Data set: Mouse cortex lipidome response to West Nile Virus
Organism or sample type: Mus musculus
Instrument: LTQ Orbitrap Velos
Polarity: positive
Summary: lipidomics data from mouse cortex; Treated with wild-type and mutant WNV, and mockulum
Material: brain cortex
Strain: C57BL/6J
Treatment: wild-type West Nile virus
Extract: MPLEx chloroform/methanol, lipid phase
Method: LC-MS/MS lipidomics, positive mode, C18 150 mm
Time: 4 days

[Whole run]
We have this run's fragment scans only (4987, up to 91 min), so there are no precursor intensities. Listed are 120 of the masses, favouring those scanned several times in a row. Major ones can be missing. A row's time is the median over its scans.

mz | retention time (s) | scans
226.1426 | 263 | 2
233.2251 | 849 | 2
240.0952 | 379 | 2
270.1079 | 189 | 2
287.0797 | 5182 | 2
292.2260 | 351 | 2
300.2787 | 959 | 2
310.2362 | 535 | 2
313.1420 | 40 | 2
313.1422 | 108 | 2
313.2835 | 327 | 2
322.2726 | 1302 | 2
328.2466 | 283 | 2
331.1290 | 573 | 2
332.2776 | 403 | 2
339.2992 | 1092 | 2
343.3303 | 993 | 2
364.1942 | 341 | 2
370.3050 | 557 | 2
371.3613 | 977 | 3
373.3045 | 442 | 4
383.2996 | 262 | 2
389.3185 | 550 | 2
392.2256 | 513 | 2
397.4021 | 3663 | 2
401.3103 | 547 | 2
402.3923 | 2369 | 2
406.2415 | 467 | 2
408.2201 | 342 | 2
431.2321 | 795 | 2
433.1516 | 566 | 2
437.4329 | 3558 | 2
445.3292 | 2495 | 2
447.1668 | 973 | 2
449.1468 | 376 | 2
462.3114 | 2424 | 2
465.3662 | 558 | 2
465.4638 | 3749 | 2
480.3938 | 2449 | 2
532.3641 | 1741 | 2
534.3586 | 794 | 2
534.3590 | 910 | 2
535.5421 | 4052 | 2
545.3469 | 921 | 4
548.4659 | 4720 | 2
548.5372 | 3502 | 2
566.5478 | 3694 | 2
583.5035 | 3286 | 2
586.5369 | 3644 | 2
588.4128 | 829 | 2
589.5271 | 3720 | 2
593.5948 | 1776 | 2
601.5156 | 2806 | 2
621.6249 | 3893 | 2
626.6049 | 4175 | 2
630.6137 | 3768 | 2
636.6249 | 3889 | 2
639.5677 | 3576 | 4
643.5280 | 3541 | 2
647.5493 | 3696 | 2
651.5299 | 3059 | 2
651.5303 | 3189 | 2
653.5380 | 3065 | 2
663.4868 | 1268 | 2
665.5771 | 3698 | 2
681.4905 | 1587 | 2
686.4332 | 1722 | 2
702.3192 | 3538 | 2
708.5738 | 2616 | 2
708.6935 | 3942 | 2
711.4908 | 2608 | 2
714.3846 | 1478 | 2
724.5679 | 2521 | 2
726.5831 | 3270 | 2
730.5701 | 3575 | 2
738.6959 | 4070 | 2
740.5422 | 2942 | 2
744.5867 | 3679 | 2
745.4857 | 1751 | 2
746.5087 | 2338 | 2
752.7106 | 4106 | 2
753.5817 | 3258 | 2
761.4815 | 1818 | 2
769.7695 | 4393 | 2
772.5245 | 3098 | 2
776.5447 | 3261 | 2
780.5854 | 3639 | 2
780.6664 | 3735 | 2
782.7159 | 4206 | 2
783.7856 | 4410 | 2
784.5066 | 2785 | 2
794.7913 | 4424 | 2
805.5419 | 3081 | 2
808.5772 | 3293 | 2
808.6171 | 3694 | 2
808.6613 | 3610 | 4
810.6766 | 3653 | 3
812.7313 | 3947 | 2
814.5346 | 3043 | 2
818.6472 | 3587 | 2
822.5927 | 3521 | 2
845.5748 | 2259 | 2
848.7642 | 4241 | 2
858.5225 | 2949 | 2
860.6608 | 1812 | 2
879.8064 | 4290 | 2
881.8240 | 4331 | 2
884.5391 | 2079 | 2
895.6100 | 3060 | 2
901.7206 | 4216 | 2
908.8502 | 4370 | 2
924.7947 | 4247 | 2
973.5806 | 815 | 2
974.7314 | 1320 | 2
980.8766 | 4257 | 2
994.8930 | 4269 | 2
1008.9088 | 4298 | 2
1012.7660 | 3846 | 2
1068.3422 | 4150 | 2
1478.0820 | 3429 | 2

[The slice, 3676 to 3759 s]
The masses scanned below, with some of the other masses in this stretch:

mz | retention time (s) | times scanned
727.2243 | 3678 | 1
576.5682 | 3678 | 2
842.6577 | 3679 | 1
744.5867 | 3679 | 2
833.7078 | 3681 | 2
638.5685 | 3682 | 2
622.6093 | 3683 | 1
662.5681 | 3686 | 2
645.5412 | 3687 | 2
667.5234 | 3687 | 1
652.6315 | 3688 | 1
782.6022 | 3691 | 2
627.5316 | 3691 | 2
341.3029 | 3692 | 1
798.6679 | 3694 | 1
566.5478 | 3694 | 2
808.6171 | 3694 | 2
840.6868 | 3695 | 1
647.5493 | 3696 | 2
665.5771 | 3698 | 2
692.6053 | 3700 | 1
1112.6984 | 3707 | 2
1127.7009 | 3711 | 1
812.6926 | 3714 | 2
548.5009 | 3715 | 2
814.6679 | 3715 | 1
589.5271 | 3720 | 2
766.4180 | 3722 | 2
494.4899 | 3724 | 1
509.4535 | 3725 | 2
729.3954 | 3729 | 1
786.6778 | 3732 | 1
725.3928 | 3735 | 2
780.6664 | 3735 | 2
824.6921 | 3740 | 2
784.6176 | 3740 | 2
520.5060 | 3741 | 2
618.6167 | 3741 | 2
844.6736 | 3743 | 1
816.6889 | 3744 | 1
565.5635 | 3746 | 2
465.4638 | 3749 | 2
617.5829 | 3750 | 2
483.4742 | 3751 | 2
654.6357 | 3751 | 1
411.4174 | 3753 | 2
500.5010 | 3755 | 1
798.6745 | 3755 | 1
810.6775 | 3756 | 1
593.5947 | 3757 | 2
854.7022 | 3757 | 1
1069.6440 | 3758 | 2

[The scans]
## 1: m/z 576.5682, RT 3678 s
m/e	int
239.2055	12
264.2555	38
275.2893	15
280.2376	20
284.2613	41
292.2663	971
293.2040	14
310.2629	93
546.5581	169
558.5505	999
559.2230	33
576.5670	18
Best ion formula, uncertain: C38H74NO2+. This ion alone may not settle the call.

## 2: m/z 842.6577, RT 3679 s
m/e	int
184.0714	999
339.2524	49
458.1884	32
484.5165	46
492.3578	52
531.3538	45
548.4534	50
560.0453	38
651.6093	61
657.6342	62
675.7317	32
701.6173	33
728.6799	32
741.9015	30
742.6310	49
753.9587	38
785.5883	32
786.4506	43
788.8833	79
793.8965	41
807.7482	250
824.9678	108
Lipid: PC 40:2 (C48H92NO8P, [M+H]+). Only the total of carbons and double bonds is known.
Annotated peaks:
- 339.2524: C20H35O4+
- 657.6342: C41H85O5+
- 742.6310: C47H84NO5+

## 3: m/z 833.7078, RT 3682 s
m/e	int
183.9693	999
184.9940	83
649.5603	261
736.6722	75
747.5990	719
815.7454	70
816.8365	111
Best ion formula, uncertain: C47H98N2O7P+. A better scan would help confirm this.

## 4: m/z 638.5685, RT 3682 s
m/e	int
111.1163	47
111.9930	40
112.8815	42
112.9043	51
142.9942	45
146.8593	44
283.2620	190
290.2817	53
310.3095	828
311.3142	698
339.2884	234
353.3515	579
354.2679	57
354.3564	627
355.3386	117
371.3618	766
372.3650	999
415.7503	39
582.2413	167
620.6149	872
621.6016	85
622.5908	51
Best ion formula, uncertain: C39H76NO5+.

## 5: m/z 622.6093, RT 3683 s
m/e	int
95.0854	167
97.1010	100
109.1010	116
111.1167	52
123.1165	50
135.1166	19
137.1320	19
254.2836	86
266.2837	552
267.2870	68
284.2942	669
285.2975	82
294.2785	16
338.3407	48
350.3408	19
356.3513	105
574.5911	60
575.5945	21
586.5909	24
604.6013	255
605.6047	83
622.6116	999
Ion C40H80NO3+, likely [M+H]+ of C40H79NO3; structure open. (p = 0.93). Class: Sphingolipids.
Annotated peaks:
- 95.0854: C7H11+
- 97.1010: C7H13+
- 109.1010: C8H13+
- 111.1167: C8H15+
- 123.1165: C9H15+
- 254.2836: C17H36N+
- 266.2837: C18H36N+
- 284.2942: C18H38NO+
- 338.3407: C22H44NO+
- 356.3513: C22H46NO2+
- 574.5911: C39H76NO+
- 604.6013: C40H78NO2+
- 622.6116: C40H80NO3+ (precursor)

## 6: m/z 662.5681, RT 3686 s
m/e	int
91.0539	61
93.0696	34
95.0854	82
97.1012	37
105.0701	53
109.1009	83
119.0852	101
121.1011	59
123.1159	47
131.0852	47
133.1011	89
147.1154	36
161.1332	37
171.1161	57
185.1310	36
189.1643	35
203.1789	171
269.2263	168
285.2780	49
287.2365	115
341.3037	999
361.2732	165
diacylglycerol; DG 18:0_20:4; C41H72O5; [M+NH4]+.
Annotated peaks:
- 91.0539: C7H7+
- 95.0854: C7H11+
- 105.0701: C8H9+
- 109.1009: C8H13+
- 119.0852: C9H11+
- 121.1011: C9H13+
- 123.1159: C9H15+
- 131.0852: C10H11+
- 133.1011: C10H13+
- 171.1161: C13H15+
- 203.1789: C15H23+
- 269.2263: C20H29+
- 285.2780: C18H37O2+
- 287.2365: C20H31O+
- 341.3037: C21H41O3+
- 361.2732: C23H37O3+

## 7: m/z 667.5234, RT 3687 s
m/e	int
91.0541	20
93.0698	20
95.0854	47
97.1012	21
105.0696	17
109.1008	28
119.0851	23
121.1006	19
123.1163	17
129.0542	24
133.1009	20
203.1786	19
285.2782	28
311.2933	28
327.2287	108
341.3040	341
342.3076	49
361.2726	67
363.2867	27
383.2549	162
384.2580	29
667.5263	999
Appears at about the same time as scan 6, and the two masses fit one molecule, C41H72O5, as [M+NH4]+ there and [M+Na]+ here. That would make the ion C41H72NaO5+.
Annotated peaks:
- 91.0541: C7H7+
- 93.0698: C7H9+
- 95.0854: C7H11+
- 97.1012: C7H13+
- 105.0696: C8H9+
- 109.1008: C8H13+
- 119.0851: C9H11+
- 121.1006: C9H13+
- 123.1163: C9H15+
- 129.0542: C6H9O3+
- 133.1009: C10H13+
- 203.1786: C15H23+
- 285.2782: C18H37O2+
- 311.2933: C20H39O2+
- 327.2287: C20H32NaO2+
- 341.3040: C21H41O3+
- 361.2726: C23H37O3+
- 383.2549: C23H36NaO3+
- 667.5263: C41H72NaO5+ (precursor)

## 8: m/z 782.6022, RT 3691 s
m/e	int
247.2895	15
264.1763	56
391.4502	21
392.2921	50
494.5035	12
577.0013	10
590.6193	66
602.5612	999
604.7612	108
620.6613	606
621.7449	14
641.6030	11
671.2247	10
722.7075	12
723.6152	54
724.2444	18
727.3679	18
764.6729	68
Best ion formula, uncertain: C45H85NO7P+. (p = 0.67).
Annotated peaks:
- 590.6193: C40H80NO+
- 602.5612: C36H77NO3P+

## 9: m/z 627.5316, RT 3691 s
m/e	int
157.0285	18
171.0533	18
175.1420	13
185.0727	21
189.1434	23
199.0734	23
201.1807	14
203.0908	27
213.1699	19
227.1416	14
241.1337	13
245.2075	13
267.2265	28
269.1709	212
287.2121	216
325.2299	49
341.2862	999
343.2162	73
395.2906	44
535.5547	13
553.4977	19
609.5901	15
The ion is C41H71O4+. A better scan would help confirm this.

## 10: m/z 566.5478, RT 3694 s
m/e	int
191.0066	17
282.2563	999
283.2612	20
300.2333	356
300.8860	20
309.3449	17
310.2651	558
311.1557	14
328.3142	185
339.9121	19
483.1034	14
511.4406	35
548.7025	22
Best ion formula, uncertain: C36H72NO3+.

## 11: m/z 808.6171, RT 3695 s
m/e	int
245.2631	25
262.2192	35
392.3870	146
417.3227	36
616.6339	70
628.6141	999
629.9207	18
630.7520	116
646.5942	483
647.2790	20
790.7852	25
Best ion formula, uncertain: C47H87NO7P+. A better scan would help confirm this. (p = 0.79).
Annotated peaks:
- 392.3870: C26H50NO+

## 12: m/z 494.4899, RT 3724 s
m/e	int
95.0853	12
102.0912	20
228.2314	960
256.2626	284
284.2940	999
The ion is C32H64NO2+. (p = 0.99).
Annotated peaks:
- 228.2314: C14H30NO+
- 256.2626: C16H34NO+
- 284.2940: C18H38NO+

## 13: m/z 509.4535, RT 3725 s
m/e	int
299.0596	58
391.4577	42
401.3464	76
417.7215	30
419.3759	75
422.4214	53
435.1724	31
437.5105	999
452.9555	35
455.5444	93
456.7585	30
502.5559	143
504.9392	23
Best ion formula, uncertain: C32H61O4+. A better scan would help confirm this. Much of the strong signal is not assigned to this ion.

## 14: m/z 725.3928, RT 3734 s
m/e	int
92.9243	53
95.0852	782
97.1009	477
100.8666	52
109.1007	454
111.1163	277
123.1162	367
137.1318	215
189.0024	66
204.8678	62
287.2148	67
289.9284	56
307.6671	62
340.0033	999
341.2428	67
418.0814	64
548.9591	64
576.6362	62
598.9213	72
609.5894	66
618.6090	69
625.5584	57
Small ions: 137.1318 C10H17+, 123.1162 C9H15+, 111.1163 C8H15+, 109.1007 C8H13+, 97.1009 C7H13+, 95.0852 C7H11+.

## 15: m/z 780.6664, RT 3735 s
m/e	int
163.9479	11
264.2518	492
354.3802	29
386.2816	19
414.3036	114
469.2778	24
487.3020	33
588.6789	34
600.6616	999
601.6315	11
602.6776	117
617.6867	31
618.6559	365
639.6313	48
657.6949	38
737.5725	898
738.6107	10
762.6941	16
The ion is C47H90NO7+. A better scan would help confirm this.

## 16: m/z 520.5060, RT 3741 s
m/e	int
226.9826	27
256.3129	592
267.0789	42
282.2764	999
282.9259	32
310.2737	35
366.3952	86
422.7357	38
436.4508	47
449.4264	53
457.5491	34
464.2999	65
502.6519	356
Best ion formula, uncertain: C34H66NO2+.

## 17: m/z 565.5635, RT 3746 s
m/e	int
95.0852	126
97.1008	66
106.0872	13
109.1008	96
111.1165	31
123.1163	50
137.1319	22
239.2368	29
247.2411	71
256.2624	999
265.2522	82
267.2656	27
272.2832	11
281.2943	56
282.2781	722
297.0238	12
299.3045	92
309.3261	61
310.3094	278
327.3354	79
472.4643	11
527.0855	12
Ion C36H73N2O2+, likely [M+H]+ of C36H72N2O2; structure open. (p = 0.99).
Ranked candidates for C36H72N2O2 [M+H]+:
- 17% CCCCCCCCCCCCCCCCCC(=O)NC(C)NC(=O)CCCCCCCCCCCCCCC (in silico)
- 5% N-[1-(hexadecanoylamino)butyl]hexadecanamide, CCCCCCCCCCCCCCCC(=O)NC(CCC)NC(=O)CCCCCCCCCCCCCCC
- 78% not listed
Annotated peaks:
- 95.0852: C7H11+
- 97.1008: C7H13+
- 109.1008: C8H13+
- 123.1163: C9H15+
- 247.2411: C18H31+
- 256.2624: C16H34NO+
- 265.2522: C18H33O+
- 281.2943: C18H37N2+
- 282.2781: C18H36NO+
- 299.3045: C18H39N2O+
- 309.3261: C20H41N2+
- 310.3094: C20H40NO+
- 327.3354: C20H43N2O+

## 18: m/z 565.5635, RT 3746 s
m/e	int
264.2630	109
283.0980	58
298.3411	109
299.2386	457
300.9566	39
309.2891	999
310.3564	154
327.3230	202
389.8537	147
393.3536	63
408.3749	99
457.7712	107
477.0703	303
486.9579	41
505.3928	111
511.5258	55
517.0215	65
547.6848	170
The ion is C36H73N2O2+. A better scan would help confirm this.

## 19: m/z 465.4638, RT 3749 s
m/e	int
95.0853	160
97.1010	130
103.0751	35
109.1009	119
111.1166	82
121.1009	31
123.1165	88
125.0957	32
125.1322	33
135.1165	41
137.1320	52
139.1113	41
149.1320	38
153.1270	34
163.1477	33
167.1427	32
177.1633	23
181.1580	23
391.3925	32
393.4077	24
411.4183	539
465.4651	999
Best ion formula, uncertain: C31H61O2+. This ion alone may not settle the call. (p = 0.57).
Annotated peaks:
- 95.0853: C7H11+
- 97.1010: C7H13+
- 103.0751: C5H11O2+
- 109.1009: C8H13+
- 111.1166: C8H15+
- 121.1009: C9H13+
- 123.1165: C9H15+
- 125.0957: C8H13O+
- 125.1322: C9H17+
- 135.1165: C10H15+
- 137.1320: C10H17+
- 139.1113: C9H15O+
- 149.1320: C11H17+
- 153.1270: C10H17O+
- 163.1477: C12H19+
- 167.1427: C11H19O+
- 177.1633: C13H21+
- 181.1580: C12H21O+
- 391.3925: C27H51O+
- 393.4077: C27H53O+
- 411.4183: C27H55O2+
- 465.4651: C31H61O2+ (precursor)

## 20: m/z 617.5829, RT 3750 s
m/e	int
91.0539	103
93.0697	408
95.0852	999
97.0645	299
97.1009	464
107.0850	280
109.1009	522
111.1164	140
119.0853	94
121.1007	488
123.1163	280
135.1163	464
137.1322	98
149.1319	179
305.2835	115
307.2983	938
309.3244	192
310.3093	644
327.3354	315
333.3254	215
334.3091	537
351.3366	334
Small ions: 149.1319 C11H17+, 137.1322 C10H17+, 135.1163 C10H15+, 123.1163 C9H15+, 121.1007 C9H13+, 119.0853 C9H11+, 111.1164 C8H15+, 109.1009 C8H13+, 107.0850 C8H11+, 97.1009 C7H13+, 97.0645 C6H9O+, 95.0852 C7H11+, 93.0697 C7H9+, 91.0539 C7H7+.

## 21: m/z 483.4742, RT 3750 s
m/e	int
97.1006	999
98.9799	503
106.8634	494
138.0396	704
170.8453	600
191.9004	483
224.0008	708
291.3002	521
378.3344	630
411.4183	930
Best ion formula, uncertain: C31H63O3+.

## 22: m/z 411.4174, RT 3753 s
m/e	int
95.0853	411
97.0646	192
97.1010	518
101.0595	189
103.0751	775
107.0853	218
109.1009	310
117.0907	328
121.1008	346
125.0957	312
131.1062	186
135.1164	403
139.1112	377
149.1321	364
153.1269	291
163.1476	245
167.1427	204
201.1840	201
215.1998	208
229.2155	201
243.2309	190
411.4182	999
Ion C27H55O2+, likely [M+H]+ of C27H54O2; structure open. (p = 0.91). Class: Fatty Acyls.
Ranked candidates for C27H54O2 [M+H]+:
- 33% Methyl hexacosanoate, CCCCCCCCCCCCCCCCCCCCCCCCCC(=O)OC
- 3% 3-methylbutyl docosanoate, CCCCCCCCCCCCCCCCCCCCCC(=O)OCCC(C)C
- 64% not listed
Annotated peaks:
- 95.0853: C7H11+
- 97.0646: C6H9O+
- 97.1010: C7H13+
- 101.0595: C5H9O2+
- 103.0751: C5H11O2+
- 107.0853: C8H11+
- 109.1009: C8H13+
- 117.0907: C6H13O2+
- 121.1008: C9H13+
- 125.0957: C8H13O+
- 131.1062: C7H15O2+
- 135.1164: C10H15+
- 139.1112: C9H15O+
- 149.1321: C11H17+
- 153.1269: C10H17O+
- 163.1476: C12H19+
- 167.1427: C11H19O+
- 201.1840: C12H25O2+
- 215.1998: C13H27O2+
- 229.2155: C14H29O2+
- 243.2309: C15H31O2+
- 411.4182: C27H55O2+ (precursor)

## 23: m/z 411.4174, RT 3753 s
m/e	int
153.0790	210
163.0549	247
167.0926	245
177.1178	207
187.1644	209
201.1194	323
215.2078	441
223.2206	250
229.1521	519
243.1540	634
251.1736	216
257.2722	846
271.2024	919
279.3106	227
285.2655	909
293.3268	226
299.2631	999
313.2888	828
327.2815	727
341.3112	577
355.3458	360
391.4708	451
Best ion formula, uncertain: C27H55O2+. A better scan would help confirm this. Much of the strong signal is not assigned to this ion.

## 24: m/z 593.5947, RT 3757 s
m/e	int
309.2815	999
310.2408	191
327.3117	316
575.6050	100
The ion is C38H77N2O2+. A better scan would help confirm this.

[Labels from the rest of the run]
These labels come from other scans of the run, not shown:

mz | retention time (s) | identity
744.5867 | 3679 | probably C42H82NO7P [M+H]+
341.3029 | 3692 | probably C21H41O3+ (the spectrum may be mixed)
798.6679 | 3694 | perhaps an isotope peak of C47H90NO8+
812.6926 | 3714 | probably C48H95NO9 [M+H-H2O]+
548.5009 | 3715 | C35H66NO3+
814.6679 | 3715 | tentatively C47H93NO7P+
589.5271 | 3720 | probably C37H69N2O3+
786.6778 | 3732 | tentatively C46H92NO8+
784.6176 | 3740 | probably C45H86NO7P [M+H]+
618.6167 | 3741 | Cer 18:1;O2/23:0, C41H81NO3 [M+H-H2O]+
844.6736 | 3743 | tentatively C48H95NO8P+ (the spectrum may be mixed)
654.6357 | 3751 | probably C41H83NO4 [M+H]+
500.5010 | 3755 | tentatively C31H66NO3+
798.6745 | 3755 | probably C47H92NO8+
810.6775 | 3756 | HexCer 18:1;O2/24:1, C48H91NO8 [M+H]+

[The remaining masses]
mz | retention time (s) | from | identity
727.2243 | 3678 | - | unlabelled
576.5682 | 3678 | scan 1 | tentatively C38H74NO2+
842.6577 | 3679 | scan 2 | PC 40:2, C48H92NO8P [M+H]+
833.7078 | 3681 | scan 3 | tentatively C47H98N2O7P+
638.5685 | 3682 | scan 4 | tentatively C39H76NO5+
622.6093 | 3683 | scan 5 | probably C40H79NO3 [M+H]+
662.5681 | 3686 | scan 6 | DG 18:0_20:4, C41H72O5 [M+NH4]+
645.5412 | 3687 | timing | probably [M+H]+ of the molecule that gives 662.5681 (DG 18:0_20:4)
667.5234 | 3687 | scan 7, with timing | probably [M+Na]+ of the molecule that gives 662.5681 (DG 18:0_20:4)
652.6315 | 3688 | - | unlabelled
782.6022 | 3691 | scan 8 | tentatively C45H85NO7P+
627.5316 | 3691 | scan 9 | probably C41H71O4+
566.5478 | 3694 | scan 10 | tentatively C36H72NO3+
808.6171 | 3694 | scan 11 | tentatively C47H87NO7P+
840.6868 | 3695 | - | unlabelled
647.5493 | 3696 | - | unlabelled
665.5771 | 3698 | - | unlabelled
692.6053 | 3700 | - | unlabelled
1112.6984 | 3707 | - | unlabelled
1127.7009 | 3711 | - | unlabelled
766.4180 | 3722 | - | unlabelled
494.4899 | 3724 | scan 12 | C32H64NO2+
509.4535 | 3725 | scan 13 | tentatively C32H61O4+ (the spectrum may be mixed)
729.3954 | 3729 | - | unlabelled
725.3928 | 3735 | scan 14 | unlabelled
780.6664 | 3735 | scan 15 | probably C47H90NO7+
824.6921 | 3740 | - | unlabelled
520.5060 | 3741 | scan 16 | tentatively C34H66NO2+
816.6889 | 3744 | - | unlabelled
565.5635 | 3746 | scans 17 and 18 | probably C36H72N2O2 [M+H]+
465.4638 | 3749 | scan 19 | tentatively C31H61O2+
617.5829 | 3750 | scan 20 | unlabelled
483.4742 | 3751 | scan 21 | tentatively C31H63O3+
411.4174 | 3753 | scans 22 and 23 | probably C27H54O2 [M+H]+
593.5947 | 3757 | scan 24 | probably C38H77N2O2+
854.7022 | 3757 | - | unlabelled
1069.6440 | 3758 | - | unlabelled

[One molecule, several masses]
- At 3686 s, 3 masses probably come from one molecule, DG 18:0_20:4 (C41H72O5): 662.5681 [M+NH4]+, 645.5412 [M+H]+ and 667.5234 [M+Na]+.